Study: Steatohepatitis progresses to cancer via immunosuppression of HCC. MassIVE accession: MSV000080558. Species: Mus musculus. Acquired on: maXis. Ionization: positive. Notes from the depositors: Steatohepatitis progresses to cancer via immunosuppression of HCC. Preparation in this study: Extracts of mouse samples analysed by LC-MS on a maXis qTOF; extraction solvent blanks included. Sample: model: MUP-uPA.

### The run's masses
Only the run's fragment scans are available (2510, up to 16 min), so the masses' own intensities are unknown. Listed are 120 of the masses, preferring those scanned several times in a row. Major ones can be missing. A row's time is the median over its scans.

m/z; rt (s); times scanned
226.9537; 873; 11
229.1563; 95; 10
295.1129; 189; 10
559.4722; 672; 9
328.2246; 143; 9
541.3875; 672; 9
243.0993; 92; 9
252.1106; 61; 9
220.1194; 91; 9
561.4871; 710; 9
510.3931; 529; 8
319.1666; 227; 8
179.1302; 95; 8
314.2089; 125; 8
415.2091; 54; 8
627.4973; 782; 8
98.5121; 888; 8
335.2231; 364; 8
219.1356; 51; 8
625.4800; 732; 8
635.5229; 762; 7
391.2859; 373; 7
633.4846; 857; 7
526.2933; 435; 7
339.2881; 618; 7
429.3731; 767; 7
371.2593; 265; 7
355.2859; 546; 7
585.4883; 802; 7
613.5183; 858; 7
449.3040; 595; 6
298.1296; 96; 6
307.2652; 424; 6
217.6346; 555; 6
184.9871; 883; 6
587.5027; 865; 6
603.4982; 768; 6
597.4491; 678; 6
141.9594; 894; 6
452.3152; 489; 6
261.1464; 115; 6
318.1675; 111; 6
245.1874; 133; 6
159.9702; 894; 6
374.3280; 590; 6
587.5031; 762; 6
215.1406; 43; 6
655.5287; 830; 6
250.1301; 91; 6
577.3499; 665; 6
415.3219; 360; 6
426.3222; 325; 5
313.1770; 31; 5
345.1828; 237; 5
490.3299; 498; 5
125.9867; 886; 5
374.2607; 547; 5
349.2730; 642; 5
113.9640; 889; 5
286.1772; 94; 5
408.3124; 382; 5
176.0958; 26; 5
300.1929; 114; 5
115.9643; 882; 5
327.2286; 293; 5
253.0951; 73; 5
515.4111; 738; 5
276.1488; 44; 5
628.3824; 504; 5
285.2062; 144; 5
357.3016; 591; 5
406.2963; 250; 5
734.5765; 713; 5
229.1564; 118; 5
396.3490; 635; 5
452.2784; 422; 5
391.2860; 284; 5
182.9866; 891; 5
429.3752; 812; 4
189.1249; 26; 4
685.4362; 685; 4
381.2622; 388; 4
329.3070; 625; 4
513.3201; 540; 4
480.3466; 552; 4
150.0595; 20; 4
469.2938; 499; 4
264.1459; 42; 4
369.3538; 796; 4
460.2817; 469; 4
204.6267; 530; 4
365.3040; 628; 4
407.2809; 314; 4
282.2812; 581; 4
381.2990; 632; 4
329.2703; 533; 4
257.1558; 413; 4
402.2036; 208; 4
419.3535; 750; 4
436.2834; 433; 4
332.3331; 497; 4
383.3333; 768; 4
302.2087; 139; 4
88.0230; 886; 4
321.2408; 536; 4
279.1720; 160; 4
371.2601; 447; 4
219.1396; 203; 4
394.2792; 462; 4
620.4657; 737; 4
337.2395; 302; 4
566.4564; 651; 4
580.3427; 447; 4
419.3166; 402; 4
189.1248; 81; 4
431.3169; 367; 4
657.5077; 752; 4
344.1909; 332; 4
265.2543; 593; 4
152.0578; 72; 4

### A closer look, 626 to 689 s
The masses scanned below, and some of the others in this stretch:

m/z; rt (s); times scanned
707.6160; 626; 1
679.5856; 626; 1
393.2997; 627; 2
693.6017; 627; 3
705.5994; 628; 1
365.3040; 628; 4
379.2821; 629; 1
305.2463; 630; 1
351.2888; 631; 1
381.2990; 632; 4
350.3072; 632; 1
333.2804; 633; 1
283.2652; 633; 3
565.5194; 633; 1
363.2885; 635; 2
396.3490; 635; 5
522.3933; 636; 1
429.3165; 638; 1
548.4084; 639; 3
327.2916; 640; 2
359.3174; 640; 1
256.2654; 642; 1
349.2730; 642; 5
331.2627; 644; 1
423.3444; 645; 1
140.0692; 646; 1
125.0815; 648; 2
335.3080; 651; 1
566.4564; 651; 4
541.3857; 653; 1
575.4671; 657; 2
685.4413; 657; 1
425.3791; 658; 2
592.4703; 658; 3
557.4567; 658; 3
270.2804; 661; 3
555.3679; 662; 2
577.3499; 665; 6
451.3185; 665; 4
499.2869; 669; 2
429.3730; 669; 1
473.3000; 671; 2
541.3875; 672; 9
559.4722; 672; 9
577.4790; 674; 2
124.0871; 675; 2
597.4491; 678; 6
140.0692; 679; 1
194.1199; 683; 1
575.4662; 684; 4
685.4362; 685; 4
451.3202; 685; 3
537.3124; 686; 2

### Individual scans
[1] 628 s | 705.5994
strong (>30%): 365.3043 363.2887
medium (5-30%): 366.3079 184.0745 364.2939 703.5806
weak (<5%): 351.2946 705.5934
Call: Tentative composition C39H82N2O6P+. This scan alone may not settle the call.

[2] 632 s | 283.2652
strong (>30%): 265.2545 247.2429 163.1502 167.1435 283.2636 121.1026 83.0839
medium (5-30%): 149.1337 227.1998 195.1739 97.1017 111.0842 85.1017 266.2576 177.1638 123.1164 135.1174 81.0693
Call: The ion is C18H35O2+. Confidence 1.00.
Fragment ions: 283.2636 = precursor; 265.2545 = C18H33O+ (H2O lost); 247.2429 = C18H31+ (2 H2O lost); 227.1998 = C14H27O2+ (C4H8 lost); 195.1739 = C13H23O+ (C5H12O lost); 167.1435 = C11H19O+ (C7H16O lost); 149.1337 = C11H17+; 135.1174 = C10H15+; 123.1164 = C9H15+ (C9H20O2 lost); 121.1026 = C9H13+; 97.1017 = C7H13+ (C11H22O2 lost); 85.1017 = C6H13+ (C12H22O2 lost); 81.0693 = C6H9+

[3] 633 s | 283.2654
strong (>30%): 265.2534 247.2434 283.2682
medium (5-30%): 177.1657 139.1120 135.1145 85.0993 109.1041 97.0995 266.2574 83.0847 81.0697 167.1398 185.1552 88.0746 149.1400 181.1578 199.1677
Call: The ion is C18H35O2+. Confidence 0.97.
Fragment ions: 265.2534 = C18H33O+ (H2O lost); 247.2434 = C18H31+ (2 H2O lost); 185.1552 = C11H21O2+ (C7H14 lost); 181.1578 = C12H21O+ (C6H14O lost); 139.1120 = C9H15O+ (C9H20O lost); 83.0847 = C6H11+; 81.0697 = C6H9+

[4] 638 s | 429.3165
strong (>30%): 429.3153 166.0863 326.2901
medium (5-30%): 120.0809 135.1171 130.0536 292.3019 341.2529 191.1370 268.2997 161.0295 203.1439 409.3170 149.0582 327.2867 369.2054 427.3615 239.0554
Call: Unassigned.

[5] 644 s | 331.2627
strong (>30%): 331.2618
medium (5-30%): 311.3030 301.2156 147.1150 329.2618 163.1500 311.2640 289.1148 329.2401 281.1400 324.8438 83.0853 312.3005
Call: Tentative composition C20H36NaO2+. This ion alone may not settle the call.

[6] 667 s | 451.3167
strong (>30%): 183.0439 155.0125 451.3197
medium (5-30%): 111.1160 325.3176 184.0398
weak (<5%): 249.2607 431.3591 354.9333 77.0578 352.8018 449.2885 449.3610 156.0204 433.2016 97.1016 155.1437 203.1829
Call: Tentative composition C23H48O6P+. This scan alone may not settle the call.

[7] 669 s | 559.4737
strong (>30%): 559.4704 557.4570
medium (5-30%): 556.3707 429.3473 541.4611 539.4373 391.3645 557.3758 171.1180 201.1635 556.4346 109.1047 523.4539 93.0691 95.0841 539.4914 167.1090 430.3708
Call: Tentative composition C36H63O4+.

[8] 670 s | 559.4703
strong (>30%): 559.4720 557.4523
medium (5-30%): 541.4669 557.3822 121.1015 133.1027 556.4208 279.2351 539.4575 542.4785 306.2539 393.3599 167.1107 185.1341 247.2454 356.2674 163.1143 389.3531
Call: Tentative composition C36H63O4+. This scan alone may not settle the call.

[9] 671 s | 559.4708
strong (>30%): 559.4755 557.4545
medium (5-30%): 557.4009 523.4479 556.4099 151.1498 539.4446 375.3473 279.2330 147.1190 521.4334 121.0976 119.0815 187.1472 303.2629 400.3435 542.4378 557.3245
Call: The ion is C36H63O4+. This scan alone may not settle the call.

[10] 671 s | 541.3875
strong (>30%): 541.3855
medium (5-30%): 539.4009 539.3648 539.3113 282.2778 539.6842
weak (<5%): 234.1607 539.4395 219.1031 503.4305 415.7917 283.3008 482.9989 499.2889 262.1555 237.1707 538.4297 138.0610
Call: Tentative composition C32H54NaO5+. This ion alone may not settle the call.

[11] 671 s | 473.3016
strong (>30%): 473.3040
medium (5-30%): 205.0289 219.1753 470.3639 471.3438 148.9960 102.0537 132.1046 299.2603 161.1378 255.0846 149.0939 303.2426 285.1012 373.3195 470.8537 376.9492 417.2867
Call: Tentative composition C23H47NaO6P+. This ion alone may not settle the call.

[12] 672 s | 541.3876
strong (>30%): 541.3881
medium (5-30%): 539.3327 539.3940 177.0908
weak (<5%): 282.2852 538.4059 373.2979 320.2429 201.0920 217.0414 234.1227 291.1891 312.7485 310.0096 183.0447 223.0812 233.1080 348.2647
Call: Tentative composition C32H54NaO5+. This ion alone may not settle the call.

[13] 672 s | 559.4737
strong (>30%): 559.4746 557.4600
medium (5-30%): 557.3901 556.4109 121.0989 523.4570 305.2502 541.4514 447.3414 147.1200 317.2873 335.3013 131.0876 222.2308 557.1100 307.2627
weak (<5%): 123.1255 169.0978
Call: Tentative composition C36H63O4+. This scan alone may not settle the call.

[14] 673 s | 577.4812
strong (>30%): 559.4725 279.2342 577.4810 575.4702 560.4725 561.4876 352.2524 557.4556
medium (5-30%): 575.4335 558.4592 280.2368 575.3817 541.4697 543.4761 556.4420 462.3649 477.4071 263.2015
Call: Tentative composition C36H65O5+. This scan alone may not settle the call.

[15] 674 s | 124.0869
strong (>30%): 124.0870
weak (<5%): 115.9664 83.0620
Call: The ion is C6H10N3+. This scan alone may not settle the call.

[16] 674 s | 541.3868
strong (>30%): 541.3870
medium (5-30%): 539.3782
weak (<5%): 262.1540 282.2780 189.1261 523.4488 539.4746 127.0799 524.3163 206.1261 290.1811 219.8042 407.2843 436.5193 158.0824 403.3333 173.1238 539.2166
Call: Tentative composition C32H54NaO5+. This ion alone may not settle the call.

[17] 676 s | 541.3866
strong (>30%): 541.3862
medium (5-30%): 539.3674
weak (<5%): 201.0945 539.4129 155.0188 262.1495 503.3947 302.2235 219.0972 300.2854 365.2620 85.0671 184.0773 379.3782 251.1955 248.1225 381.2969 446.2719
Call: Tentative composition C32H54NaO5+. This ion alone may not settle the call.

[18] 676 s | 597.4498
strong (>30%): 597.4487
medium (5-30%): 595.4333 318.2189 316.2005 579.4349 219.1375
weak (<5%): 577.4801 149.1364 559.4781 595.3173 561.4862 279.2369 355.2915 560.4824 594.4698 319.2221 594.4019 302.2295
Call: Tentative composition C36H62NaO5+. This ion alone may not settle the call.

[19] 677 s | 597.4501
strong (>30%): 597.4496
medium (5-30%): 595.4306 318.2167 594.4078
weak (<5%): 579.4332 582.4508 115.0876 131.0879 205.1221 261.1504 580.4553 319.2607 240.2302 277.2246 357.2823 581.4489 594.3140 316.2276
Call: Tentative composition C36H62NaO5+. This ion alone may not settle the call.

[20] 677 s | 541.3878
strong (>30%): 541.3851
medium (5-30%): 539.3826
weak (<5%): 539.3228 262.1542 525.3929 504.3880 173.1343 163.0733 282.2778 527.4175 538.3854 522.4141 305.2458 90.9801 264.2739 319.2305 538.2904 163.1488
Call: Tentative composition C32H54NaO5+. This ion alone may not settle the call.

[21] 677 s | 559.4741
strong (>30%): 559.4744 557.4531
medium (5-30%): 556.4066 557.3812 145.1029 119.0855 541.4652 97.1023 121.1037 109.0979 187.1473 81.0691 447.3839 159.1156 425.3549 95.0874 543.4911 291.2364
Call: Tentative composition C36H63O4+.

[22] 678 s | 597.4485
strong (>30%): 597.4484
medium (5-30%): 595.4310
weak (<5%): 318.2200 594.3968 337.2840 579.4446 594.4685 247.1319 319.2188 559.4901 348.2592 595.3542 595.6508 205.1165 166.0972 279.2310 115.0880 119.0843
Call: Tentative composition C36H62NaO5+. This ion alone may not settle the call.

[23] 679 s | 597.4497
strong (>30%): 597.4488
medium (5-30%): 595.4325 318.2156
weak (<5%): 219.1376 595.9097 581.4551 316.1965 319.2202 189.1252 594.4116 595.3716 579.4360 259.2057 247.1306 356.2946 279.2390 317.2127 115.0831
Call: Tentative composition C36H62NaO5+. This ion alone may not settle the call.

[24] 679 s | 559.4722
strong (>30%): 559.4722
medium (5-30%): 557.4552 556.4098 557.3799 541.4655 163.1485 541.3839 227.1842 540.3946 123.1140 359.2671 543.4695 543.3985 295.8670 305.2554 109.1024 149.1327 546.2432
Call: Tentative composition C36H63O4+.

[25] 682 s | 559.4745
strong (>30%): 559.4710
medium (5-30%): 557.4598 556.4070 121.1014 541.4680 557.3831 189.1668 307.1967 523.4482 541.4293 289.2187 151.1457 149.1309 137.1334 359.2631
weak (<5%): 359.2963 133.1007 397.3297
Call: Tentative composition C36H63O4+.

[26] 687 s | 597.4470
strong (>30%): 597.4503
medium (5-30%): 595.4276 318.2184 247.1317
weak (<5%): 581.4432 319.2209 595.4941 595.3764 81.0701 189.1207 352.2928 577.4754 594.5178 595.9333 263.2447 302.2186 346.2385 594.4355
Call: Tentative composition C36H62NaO5+. This ion alone may not settle the call.

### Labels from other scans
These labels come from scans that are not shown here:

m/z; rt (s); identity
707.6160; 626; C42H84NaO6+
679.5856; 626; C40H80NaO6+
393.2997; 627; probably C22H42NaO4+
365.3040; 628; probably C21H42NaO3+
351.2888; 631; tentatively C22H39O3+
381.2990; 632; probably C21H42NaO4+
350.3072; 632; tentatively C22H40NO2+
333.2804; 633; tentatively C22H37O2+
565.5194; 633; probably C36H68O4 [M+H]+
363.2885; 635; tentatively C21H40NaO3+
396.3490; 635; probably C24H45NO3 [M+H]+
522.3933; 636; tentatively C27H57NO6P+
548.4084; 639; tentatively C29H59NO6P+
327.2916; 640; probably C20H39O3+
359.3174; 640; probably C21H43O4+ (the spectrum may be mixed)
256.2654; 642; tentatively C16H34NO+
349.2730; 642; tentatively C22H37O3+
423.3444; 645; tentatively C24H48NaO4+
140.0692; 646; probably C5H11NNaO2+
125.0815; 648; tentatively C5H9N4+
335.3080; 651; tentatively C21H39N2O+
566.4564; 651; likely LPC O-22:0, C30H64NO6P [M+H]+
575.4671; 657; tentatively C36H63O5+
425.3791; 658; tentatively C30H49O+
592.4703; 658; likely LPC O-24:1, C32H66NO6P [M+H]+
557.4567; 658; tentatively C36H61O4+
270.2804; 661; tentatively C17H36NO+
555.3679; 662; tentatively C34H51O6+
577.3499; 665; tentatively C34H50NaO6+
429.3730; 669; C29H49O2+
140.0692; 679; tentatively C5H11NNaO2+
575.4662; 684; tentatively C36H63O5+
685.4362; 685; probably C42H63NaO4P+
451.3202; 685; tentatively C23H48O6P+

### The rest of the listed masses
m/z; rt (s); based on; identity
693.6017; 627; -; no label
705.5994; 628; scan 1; tentatively C39H82N2O6P+
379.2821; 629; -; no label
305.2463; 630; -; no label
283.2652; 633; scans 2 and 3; C18H35O2+
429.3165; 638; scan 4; no label
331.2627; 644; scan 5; tentatively C20H36NaO2+
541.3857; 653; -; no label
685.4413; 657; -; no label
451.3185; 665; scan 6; tentatively C23H48O6P+
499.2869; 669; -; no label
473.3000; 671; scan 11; tentatively C23H47NaO6P+
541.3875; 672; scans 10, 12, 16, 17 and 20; tentatively C32H54NaO5+
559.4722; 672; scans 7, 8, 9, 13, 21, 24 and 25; tentatively C36H63O4+
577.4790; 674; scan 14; tentatively C36H65O5+
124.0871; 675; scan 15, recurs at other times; probably C6H10N3+ (perhaps background, or a peak's tail)
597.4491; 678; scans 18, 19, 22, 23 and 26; tentatively C36H62NaO5+
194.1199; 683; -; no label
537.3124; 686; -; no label